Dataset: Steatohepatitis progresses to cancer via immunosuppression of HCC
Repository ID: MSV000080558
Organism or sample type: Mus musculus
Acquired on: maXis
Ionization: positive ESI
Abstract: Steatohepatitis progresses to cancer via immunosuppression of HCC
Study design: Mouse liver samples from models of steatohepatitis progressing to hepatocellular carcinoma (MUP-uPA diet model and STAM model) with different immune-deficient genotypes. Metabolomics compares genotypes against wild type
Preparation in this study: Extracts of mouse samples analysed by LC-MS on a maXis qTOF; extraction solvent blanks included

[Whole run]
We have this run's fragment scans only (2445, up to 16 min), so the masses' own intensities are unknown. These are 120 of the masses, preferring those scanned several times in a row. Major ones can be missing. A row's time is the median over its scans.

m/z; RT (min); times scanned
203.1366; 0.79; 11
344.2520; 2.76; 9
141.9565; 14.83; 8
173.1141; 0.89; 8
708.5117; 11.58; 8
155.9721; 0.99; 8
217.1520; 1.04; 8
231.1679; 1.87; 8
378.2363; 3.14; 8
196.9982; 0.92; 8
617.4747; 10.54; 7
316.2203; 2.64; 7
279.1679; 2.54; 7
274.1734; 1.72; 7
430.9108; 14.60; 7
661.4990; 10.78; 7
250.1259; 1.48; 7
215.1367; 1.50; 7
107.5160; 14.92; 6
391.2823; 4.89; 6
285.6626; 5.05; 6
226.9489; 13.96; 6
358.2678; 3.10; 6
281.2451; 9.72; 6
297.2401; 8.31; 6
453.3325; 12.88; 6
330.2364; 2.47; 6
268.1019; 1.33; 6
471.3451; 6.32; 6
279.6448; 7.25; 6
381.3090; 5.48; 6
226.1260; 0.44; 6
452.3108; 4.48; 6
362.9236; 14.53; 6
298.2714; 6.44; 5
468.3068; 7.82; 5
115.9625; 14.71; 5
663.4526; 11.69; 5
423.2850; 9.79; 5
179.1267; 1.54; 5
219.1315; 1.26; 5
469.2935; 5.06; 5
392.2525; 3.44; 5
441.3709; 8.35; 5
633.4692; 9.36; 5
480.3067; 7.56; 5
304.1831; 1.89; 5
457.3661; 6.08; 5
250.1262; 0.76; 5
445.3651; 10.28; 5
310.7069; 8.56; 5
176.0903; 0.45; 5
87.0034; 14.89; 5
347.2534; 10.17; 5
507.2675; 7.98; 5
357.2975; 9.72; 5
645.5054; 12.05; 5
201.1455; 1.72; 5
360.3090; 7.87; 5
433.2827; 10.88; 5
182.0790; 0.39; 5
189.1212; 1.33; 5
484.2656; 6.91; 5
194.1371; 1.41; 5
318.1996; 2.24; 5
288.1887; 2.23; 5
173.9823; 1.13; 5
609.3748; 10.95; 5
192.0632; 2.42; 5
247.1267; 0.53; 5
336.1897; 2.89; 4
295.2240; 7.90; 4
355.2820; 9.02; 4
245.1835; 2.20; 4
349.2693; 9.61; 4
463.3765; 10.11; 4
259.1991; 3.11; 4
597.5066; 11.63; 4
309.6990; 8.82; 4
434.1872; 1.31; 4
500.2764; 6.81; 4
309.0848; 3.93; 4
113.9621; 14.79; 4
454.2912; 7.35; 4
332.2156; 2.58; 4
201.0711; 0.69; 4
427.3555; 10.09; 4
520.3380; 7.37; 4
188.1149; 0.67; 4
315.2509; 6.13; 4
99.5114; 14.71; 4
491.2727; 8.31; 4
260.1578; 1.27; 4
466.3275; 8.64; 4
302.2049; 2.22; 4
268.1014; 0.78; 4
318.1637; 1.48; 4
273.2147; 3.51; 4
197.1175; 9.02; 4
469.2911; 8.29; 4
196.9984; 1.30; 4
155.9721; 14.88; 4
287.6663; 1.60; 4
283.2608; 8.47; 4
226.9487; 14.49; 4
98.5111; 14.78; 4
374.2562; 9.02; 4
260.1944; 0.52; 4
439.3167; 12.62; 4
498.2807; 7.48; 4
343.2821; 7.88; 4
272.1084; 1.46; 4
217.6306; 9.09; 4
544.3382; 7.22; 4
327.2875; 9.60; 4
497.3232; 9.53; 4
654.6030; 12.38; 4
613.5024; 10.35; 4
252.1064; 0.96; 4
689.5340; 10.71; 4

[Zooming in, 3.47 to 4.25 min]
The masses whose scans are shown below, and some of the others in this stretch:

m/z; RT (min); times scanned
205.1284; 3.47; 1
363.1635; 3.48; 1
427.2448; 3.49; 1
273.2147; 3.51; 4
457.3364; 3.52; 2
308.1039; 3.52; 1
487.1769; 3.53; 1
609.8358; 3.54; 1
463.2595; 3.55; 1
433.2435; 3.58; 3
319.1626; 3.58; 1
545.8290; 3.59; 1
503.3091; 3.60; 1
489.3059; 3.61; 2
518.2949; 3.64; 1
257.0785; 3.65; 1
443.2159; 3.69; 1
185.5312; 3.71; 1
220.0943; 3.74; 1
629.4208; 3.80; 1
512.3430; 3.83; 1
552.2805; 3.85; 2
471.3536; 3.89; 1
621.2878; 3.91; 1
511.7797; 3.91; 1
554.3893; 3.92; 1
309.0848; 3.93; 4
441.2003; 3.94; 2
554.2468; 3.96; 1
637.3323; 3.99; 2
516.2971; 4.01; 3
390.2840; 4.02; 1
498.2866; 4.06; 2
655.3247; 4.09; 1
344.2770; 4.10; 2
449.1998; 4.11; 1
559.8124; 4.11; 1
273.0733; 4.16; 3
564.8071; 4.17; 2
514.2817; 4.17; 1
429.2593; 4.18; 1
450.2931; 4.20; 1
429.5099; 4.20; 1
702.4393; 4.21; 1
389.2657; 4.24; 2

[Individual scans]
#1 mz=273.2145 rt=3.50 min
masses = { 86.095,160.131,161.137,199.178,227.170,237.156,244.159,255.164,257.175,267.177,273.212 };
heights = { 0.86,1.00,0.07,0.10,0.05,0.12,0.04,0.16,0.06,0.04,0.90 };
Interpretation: C14H29N2O3+; most likely C14H28N2O3 as [M+H]+. No structure assigned. This scan alone may not settle the call.
Peak assignments:
- 86.095 = C5H12N+
- 160.131 = C8H18NO2+
- 199.178 = C11H23N2O+ loss of C3H6O2
- 273.212 = C14H29N2O3+ precursor

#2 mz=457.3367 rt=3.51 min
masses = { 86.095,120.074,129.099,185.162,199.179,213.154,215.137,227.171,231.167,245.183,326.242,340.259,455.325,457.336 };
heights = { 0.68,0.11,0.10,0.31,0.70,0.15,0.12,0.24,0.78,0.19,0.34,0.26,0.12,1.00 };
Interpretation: C23H45N4O5+; most likely C23H44N4O5 as [M+H]+. No structure assigned.
Peak assignments:
- 86.095 = C5H12N+
- 185.162 = C10H21N2O+
- 199.179 = C11H23N2O+
- 215.137 = C10H19N2O3+
- 231.167 = C11H23N2O3+
- 245.183 = C12H25N2O3+
- 326.242 = C17H32N3O3+
- 457.336 = C23H45N4O5+ precursor

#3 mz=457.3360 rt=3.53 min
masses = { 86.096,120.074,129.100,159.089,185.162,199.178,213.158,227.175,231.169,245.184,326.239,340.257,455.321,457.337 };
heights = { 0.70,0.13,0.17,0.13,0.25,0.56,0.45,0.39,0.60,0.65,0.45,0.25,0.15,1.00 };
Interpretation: C23H45N4O5+; most likely C23H44N4O5 as [M+H]+. No structure assigned.
Peak assignments:
- 86.096 = C5H12N+
- 159.089 = C10H11N2+
- 185.162 = C10H21N2O+
- 199.178 = C11H23N2O+
- 213.158 = C11H21N2O2+
- 227.175 = C12H23N2O2+
- 231.169 = C11H23N2O3+
- 245.184 = C12H25N2O3+
- 326.239 = C17H32N3O3+
- 340.257 = C18H34N3O3+
- 457.337 = C23H45N4O5+ precursor

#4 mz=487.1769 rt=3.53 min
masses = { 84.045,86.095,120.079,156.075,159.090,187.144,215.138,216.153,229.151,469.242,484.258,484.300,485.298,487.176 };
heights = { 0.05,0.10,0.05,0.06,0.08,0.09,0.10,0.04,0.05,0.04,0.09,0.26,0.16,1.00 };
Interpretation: Fragments with one fitting formula: 86.095 C5H12N+, 84.045 C4H6NO+. Often a marker: 86.095 (leucine or isoleucine immonium), 84.045 (glutamate or glutamine fragment); isomers are possible. No confident formula. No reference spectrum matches.

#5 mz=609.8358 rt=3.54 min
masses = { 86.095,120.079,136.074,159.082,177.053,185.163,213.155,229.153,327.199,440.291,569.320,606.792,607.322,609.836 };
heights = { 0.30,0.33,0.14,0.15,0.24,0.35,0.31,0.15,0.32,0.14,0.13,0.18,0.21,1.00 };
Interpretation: Fragments with one fitting formula: 86.095 C5H12N+. Often a marker: 86.095 (leucine or isoleucine immonium); isomers are possible. No confident formula. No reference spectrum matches.

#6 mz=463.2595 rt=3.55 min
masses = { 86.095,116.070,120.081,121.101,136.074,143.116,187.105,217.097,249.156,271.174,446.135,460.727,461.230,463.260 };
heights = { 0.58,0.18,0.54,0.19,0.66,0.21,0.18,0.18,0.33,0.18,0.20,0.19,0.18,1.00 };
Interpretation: Fragments with one fitting formula: 121.101 C9H13+, 116.070 C5H10NO2+, 86.095 C5H12N+. Often a marker: 86.095 (leucine or isoleucine immonium); isomers are possible. No confident formula. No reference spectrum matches.

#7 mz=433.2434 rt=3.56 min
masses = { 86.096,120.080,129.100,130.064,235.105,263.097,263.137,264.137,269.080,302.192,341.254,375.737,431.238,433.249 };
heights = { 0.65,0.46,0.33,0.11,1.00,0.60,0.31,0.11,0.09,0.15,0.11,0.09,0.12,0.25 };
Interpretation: Fragments with one fitting formula: 130.064 C9H8N+, 120.080 C8H10N+, 86.096 C5H12N+. Often a marker: 120.080 (phenylalanine immonium), 86.096 (leucine or isoleucine immonium); isomers are possible. No confident formula. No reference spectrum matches.

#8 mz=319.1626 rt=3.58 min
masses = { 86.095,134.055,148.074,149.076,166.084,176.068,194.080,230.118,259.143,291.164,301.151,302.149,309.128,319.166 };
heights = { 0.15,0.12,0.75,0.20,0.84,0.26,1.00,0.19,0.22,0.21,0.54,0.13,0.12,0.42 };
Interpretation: C17H23N2O4+; most likely C17H22N2O4 as [M+H]+. No structure assigned. This scan alone may not settle the call.
Peak assignments:
- 86.095 = C5H12N+
- 148.074 = C9H10NO+
- 166.084 = C9H12NO2+
- 176.068 = C10H10NO2+
- 194.080 = C10H12NO3+
- 259.143 = C15H19N2O2+ loss of C2H4O2
- 301.151 = C17H21N2O3+ loss of H2O
- 319.166 = C17H23N2O4+ precursor
Candidates for C17H22N2O4 [M+H]+, with the chance of each:
- CCc1c(Cc2[nH]c(C(=O)O)c(C)c2CC)[nH]c(C(=O)O)c1C (17%)
- not listed (83%)

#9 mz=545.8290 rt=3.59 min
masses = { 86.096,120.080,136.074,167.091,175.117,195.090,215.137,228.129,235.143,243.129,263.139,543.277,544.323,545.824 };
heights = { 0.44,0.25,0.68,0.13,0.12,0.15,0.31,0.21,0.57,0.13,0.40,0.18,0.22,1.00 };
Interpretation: Fragments with one fitting formula: 120.080 C8H10N+, 86.096 C5H12N+. Often a marker: 120.080 (phenylalanine immonium), 86.096 (leucine or isoleucine immonium); isomers are possible. No confident formula. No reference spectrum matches.

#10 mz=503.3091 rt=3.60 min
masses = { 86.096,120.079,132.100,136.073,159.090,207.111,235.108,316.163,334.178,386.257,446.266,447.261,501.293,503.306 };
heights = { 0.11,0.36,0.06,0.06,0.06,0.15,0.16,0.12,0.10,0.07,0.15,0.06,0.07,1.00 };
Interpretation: Fragments with one fitting formula: 86.096 C5H12N+. Often a marker: 86.096 (leucine or isoleucine immonium); isomers are possible. No confident formula. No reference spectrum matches.

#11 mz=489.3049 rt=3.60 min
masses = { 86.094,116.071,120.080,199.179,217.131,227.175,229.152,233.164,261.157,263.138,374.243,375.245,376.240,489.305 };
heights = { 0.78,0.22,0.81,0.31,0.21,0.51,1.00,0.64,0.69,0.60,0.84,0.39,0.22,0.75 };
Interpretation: Tentative composition C26H41N4O5+.
Peak assignments:
- 86.094 = C5H12N+
- 120.080 = C8H10N+
- 199.179 = C11H23N2O+
- 217.131 = C13H17N2O+
- 227.175 = C12H23N2O2+
- 229.152 = C11H21N2O3+
- 233.164 = C14H21N2O+
- 261.157 = C15H21N2O2+
- 489.305 = C26H41N4O5+ precursor

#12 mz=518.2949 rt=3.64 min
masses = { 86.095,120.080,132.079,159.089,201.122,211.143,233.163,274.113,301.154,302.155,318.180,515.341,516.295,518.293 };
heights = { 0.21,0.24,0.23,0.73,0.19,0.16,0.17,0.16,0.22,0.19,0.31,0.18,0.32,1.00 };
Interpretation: Tentative composition C26H40N5O6+.
Peak assignments:
- 86.095 = C5H12N+
- 120.080 = C8H10N+
- 132.079 = C9H10N+
- 159.089 = C10H11N2+
- 201.122 = C9H17N2O3+
- 211.143 = C11H19N2O2+
- 233.163 = C14H21N2O+
- 274.113 = C9H16N5O5+
- 518.293 = C26H40N5O6+ precursor

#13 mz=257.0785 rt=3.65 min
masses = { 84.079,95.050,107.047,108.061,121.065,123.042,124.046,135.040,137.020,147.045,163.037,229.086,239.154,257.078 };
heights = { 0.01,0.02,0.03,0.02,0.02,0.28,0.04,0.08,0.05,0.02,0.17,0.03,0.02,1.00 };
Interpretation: Tentatively Dihydrodaidzein, O=C1c2ccc(O)cc2OCC1c1ccc(O)cc1 or a related isomer (C15H12O4, [M+H]+). This scan alone may not settle the call.
Peak assignments:
- 107.047 = C7H7O+
- 123.042 = C7H7O2+
- 163.037 = C9H7O3+ loss of C6H6O
- 257.078 = C15H13O4+ precursor
Candidates for C15H12O4 [M+H]+, with the chance of each:
- Dihydrodaidzein, O=C1c2ccc(O)cc2OCC1c1ccc(O)cc1 (35%)
- 6-hydroxy-3-(4-hydroxyphenyl)-2,3-dihydrochromen-4-one, O=C1c2cc(O)ccc2OCC1c1ccc(O)cc1 (7%)
- 4,6-dihydroxy-3-(4-hydroxyphenyl)-2,3-dihydroinden-1-one, O=C1CC(c2ccc(O)cc2)c2c(O)cc(O)cc21 (4%)
- not listed (54%)

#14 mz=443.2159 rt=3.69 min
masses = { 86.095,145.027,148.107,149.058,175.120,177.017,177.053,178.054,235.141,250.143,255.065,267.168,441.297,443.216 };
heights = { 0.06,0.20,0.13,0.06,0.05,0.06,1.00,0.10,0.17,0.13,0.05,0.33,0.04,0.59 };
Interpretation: Tentative composition C24H31N2O6+. This scan alone may not settle the call.
Peak assignments:
- 86.095 = C5H12N+
- 145.027 = C9H5O2+
- 149.058 = C9H9O2+
- 175.120 = C11H15N2+
- 177.017 = C9H5O4+
- 177.053 = C10H9O3+
- 235.141 = C13H19N2O2+
- 250.143 = C14H20NO3+
- 255.065 = C15H11O4+
- 267.168 = C14H23N2O3+
- 443.216 = C24H31N2O6+ precursor

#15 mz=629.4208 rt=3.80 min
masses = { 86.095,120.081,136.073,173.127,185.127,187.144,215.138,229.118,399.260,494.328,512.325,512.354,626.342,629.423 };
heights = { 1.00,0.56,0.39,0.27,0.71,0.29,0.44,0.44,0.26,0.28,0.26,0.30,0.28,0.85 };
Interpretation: Fragments with one fitting formula: 120.081 C8H10N+, 86.095 C5H12N+. Often a marker: 120.081 (phenylalanine immonium); isomers are possible. No confident formula. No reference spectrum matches.

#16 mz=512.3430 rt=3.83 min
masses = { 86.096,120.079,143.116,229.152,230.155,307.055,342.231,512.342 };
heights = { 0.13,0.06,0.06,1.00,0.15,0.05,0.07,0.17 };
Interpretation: C25H46N5O6+; most likely C25H45N5O6 as [M+H]+. No structure assigned.
Peak assignments:
- 86.096 = C5H12N+
- 120.079 = C8H10N+
- 143.116 = C7H15N2O+
- 229.152 = C11H21N2O3+
- 342.231 = C12H32N5O6+
- 512.342 = C25H46N5O6+ precursor

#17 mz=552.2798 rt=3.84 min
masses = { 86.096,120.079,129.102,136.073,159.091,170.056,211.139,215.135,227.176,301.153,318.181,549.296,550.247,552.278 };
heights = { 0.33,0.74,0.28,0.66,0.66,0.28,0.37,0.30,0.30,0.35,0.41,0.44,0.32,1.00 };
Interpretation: Fragments with one fitting formula: 129.102 C6H13N2O+, 86.096 C5H12N+. Often a marker: 86.096 (leucine or isoleucine immonium); isomers are possible. No confident formula. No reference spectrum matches.

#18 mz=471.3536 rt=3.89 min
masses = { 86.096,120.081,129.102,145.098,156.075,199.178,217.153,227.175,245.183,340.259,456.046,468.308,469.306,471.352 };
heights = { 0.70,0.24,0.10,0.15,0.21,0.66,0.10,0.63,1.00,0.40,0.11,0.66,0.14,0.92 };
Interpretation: Tentative composition C24H47N4O5+.
Peak assignments:
- 86.096 = C5H12N+
- 129.102 = C6H13N2O+
- 156.075 = C6H10N3O2+
- 199.178 = C11H23N2O+
- 217.153 = C10H21N2O3+
- 227.175 = C12H23N2O2+
- 245.183 = C12H25N2O3+
- 471.352 = C24H47N4O5+ precursor

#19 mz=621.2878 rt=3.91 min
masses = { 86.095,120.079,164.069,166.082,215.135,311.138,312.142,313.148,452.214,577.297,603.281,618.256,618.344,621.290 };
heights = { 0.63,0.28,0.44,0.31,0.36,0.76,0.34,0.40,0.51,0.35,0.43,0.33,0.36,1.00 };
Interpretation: C33H41N4O8+; most likely C33H40N4O8 as [M+H]+. No structure assigned. Likely class: Tetrapyrroles and derivatives. This scan alone may not settle the call.
Peak assignments:
- 86.095 = C5H12N+
- 120.079 = C8H10N+
- 164.069 = C9H10NO2+
- 313.148 = C13H21N4O5+
- 577.297 = C32H41N4O6+ loss of CO2
- 621.290 = C33H41N4O8+ precursor

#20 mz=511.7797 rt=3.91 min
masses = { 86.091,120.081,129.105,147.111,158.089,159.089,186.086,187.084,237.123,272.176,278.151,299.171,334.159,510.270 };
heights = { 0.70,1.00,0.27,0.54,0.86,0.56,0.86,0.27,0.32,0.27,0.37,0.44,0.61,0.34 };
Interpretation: Fragments with one fitting formula: 147.111 C6H15N2O2+, 120.081 C8H10N+. Often a marker: 120.081 (phenylalanine immonium); isomers are possible. No confident formula. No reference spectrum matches.

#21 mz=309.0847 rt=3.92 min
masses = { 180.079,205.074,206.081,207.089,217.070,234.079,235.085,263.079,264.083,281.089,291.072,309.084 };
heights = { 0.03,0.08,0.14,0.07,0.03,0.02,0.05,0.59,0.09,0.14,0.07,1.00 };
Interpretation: Likely Flazin, O=C(O)c1cc2c([nH]c3ccccc32)c(-c2ccc(CO)o2)n1 (C17H12N2O4, [M+H]+). Likely class: Harmala alkaloids.
Peak assignments:
- 180.079 = C13H10N+
- 205.074 = C14H9N2+
- 207.089 = C14H11N2+
- 235.085 = C15H11N2O+ loss of C2H2O3
- 263.079 = C16H11N2O2+ loss of CH2O2
- 281.089 = C16H13N2O3+ loss of CO
- 291.072 = C17H11N2O3+ loss of H2O
- 309.084 = C17H13N2O4+ precursor
Candidates for C17H12N2O4 [M+H]+, with the chance of each:
- Flazin, O=C(O)c1cc2c([nH]c3ccccc32)c(-c2ccc(CO)o2)n1 (81%)
- not listed (19%)

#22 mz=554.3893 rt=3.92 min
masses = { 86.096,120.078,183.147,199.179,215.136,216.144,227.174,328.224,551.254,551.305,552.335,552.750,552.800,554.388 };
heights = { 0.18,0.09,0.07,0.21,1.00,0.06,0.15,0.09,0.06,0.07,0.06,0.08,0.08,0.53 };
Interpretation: C28H52N5O6+; most likely C28H51N5O6 as [M+H]+. No structure assigned.
Peak assignments:
- 86.096 = C5H12N+
- 120.078 = C8H10N+
- 183.147 = C10H19N2O+
- 199.179 = C11H23N2O+
- 215.136 = C10H19N2O3+
- 216.144 = C8H18N5O2+
- 227.174 = C12H23N2O2+
- 554.388 = C28H52N5O6+ precursor
Candidates for C28H51N5O6 [M+H]+, with the chance of each:
- CCC(C)C(NC(=O)C(N)CC(C)C)C(=O)NC(C(=O)N1CCCC1C(=O)NC(C(=O)O)C(C)C)C(C)CC (in silico) (8%)
- CCC(C)C(NC(=O)C(CC(C)C)NC(=O)C(N)CC(C)C)C(=O)N1CCCC1C(=O)NC(C(=O)O)C(C)C (in silico) (7%)
- not listed (85%)

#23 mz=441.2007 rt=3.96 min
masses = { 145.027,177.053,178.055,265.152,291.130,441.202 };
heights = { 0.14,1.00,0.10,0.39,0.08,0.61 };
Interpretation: [M+H]+ of Diferuloyl putrescine (C24H28N2O6); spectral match. COc1cc(C=CC(=O)NCCCCNC(=O)C=Cc2ccc(O)c(OC)c2)ccc1O. (Benzenoids / Phenols).
Peak assignments:
- 145.027 = C9H5O2+
- 177.053 = C10H9O3+ feruloyl acylium
- 265.152 = C14H21N2O3+ (*NCCCCNC(=O)C=Cc1ccc(O)c(OC)c1)
- 441.202 = C24H29N2O6+ precursor

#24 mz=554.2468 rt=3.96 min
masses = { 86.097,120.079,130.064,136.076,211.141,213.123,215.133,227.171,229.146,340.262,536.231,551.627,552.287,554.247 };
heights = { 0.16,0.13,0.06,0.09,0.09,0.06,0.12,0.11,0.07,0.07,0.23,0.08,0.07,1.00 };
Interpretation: Neutral losses: H2O to 536.231. Fragments with one fitting formula: 130.064 C9H8N+, 86.097 C5H12N+. Often a marker: 130.064 (indole methylene), 86.097 (leucine or isoleucine immonium); isomers are possible. No confident formula. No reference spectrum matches.

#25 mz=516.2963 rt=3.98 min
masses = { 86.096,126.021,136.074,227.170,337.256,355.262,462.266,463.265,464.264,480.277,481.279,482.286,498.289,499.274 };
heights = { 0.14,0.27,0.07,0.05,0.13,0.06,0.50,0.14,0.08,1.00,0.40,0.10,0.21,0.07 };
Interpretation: Tentative: taurohyocholic acid (C26H45NO7S, [M+H]+), CC(CCC(=O)NCCS(=O)(=O)O)C1CCC2C3C(O)C(O)C4CC(O)CCC4(C)C3CCC12C, or a close isomer. Belongs to Steroids and steroid derivatives.
Peak assignments:
- 126.021 = C2H8NO3S+
- 337.256 = C17H37O6+
- 462.266 = C26H40NO4S+ loss of 3 H2O
- 463.265 = C23H43O7S+ loss of C3H3N
- 464.264 = C22H42NO7S+ loss of C4H4

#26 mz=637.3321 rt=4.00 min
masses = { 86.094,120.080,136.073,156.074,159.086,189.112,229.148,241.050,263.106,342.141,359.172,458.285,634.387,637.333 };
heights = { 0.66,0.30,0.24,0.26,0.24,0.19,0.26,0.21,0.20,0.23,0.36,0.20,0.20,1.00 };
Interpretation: Fragments with one fitting formula: 120.080 C8H10N+. Often a marker: 120.080 (phenylalanine immonium); isomers are possible. No confident formula. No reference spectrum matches.

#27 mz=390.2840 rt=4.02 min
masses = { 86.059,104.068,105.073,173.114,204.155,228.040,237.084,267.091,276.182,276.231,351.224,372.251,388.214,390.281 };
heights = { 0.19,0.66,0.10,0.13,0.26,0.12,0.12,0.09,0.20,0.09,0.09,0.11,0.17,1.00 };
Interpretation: Fragments with one fitting formula: 86.059 C4H8NO+. No confident formula. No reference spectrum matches.

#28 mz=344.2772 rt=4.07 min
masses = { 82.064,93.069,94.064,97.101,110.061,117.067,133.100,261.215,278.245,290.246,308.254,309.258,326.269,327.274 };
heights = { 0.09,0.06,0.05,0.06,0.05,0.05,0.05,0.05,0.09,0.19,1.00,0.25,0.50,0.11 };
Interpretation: The ion is C19H38NO4+.
Peak assignments:
- 82.064 = C5H8N+
- 93.069 = C7H9+
- 94.064 = C6H8N+
- 97.101 = C7H13+
- 133.100 = C10H13+
- 278.245 = C18H32NO+
- 290.246 = C19H32NO+ loss of 3 H2O
- 308.254 = C19H34NO2+ loss of 2 H2O

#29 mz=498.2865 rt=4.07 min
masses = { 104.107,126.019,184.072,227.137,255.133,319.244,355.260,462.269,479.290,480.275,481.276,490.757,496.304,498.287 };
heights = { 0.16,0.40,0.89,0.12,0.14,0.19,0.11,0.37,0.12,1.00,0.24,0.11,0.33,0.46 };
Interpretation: Elutes with scan 25, and together they fit one molecule, C26H45NO7S, as [M+H]+ there and [M+H-H2O]+ here. From this scan alone: Neutral losses: H2O to 480.275. Fragments with one fitting formula: 126.019 C5H4NO3+, 104.107 C5H14NO+. Often a marker: 104.107 (choline); isomers are possible. No confident formula. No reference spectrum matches.

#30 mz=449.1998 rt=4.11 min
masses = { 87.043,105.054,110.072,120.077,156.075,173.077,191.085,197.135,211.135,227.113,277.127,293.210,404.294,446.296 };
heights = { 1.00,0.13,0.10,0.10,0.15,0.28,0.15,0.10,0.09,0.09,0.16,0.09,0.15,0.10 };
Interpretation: C20H33O11+; most likely C20H32O11 as [M+H]+. No structure assigned. Likely class: Carboxylic acids and derivatives.
Peak assignments:
- 87.043 = C4H7O2+
- 105.054 = C4H9O3+
- 191.085 = C15H11+
- 277.127 = C12H21O7+
- 293.210 = C18H29O3+
Candidates for C20H32O11 [M+H]+, with the chance of each:
- CC(O)CC(=O)OC(C)CC(=O)OC(C)CC(=O)OC(C)CC(=O)OC(C)CC(=O)O (43%)
- not listed (57%)

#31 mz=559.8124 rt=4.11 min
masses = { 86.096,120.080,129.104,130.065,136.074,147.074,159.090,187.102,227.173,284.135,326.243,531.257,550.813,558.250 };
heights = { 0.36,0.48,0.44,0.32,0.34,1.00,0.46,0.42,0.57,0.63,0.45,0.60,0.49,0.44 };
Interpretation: Fragments with one fitting formula: 147.074 C5H11N2O3+, 120.080 C8H10N+, 86.096 C5H12N+. Often a marker: 120.080 (phenylalanine immonium); isomers are possible. No confident formula. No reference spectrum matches.

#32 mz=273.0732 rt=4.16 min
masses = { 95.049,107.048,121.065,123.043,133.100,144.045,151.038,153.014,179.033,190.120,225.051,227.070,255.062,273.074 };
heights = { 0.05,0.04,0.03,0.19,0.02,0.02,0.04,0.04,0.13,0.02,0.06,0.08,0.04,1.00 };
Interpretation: C15H13O5+; most likely C15H12O5 as [M+H]+. No structure assigned.
Peak assignments:
- 95.049 = C6H7O+
- 107.048 = C7H7O+
- 123.043 = C7H7O2+
- 151.038 = C8H7O3+
- 179.033 = C9H7O4+ loss of C6H6O
- 225.051 = C14H9O3+ loss of CH4O2
- 227.070 = C14H11O3+ loss of CH2O2
- 255.062 = C15H11O4+ loss of H2O
- 273.074 = C15H13O5+ precursor

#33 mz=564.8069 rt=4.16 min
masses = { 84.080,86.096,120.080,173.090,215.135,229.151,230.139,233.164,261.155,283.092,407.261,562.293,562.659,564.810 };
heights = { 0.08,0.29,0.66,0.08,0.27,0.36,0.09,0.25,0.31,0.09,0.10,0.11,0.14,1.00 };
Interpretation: Fragments with one fitting formula: 120.080 C8H10N+, 86.096 C5H12N+, 84.080 C5H10N+. Often a marker: 120.080 (phenylalanine immonium), 86.096 (leucine or isoleucine immonium); isomers are possible. No confident formula. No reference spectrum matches.

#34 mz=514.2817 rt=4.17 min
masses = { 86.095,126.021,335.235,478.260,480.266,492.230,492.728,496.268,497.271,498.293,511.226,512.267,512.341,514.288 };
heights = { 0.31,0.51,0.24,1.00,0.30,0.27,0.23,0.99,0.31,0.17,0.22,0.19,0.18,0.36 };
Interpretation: The ion is C26H44NO7S+. Likely class: Steroids and steroid derivatives.
Peak assignments:
- 86.095 = C5H12N+
- 126.021 = C2H8NO3S+
- 478.260 = C26H40NO5S+ loss of 2 H2O
- 496.268 = C26H42NO6S+ loss of H2O
Candidates for C26H43NO7S [M+H]+, with the chance of each:
- 7-oxo-taurodeoxycholate, CC(CCC(=O)NCCS(=O)(=O)O)C1CCC2C3C(=O)CC4CC(O)CCC4(C)C3CC(O)C12C (14%)
- not listed (86%)

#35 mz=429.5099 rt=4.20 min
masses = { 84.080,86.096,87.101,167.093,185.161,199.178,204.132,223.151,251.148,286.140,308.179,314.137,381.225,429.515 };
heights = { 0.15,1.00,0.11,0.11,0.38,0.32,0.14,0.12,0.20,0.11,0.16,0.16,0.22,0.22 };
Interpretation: Fragments with one fitting formula: 86.096 C5H12N+, 84.080 C5H10N+. Often a marker: 86.096 (leucine or isoleucine immonium), 84.080 (lysine or pipecolate immonium); isomers are possible. No confident formula. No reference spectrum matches.

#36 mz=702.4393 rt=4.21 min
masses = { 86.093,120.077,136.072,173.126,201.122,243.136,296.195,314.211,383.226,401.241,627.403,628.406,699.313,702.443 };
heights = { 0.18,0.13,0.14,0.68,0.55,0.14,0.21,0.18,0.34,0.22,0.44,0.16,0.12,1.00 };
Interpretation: Neutral losses: C2H5NO2 to 627.403. No confident formula. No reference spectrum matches.

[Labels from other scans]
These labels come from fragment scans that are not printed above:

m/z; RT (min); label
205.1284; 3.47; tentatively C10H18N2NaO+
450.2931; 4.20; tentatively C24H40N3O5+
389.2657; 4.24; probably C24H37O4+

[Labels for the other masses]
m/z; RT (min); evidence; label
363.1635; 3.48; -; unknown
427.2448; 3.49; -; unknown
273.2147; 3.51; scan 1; probably C14H28N2O3 [M+H]+
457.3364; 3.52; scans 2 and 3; probably C23H44N4O5 [M+H]+
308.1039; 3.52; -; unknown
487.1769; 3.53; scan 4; unknown
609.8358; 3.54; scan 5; unknown
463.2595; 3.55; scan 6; unknown
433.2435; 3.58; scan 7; unknown
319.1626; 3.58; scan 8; probably C17H22N2O4 [M+H]+
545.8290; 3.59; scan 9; unknown
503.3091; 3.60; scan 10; unknown
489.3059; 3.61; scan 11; tentatively C26H41N4O5+
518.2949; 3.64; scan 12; tentatively C26H40N5O6+
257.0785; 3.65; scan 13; tentatively Dihydrodaidzein or an isomer, C15H12O4 [M+H]+
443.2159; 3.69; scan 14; tentatively C24H31N2O6+
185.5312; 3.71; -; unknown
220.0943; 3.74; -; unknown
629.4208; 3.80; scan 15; unknown
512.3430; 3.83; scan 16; probably C25H45N5O6 [M+H]+
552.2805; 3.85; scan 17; unknown
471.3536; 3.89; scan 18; tentatively C24H47N4O5+
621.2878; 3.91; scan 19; probably C33H40N4O8 [M+H]+
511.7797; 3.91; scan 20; unknown
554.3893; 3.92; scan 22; probably C28H51N5O6 [M+H]+
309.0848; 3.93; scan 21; likely Flazin, C17H12N2O4 [M+H]+
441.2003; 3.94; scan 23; putatively Diferuloyl putrescine, C24H28N2O6 [M+H]+
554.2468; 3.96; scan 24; unknown
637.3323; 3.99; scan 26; unknown
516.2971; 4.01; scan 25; tentatively taurohyocholic acid or an isomer, C26H45NO7S [M+H]+
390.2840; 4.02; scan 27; unknown
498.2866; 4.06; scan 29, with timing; probably [M+H-H2O]+ of the molecule that gives 516.2971 (tentatively taurohyocholic acid or an isomer)
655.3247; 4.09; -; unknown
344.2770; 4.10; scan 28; C19H38NO4+
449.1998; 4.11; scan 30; probably C20H32O11 [M+H]+
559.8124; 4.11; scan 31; unknown
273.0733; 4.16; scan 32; probably C15H12O5 [M+H]+
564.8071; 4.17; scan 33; unknown
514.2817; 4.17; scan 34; C26H44NO7S+
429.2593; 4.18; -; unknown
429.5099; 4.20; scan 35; unknown
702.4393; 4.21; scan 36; unknown

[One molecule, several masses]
- At 4.01 min, 2 masses probably come from one molecule, tentatively taurohyocholic acid or an isomer (C26H45NO7S): 516.2971 [M+H]+ and 498.2866 [M+H-H2O]+.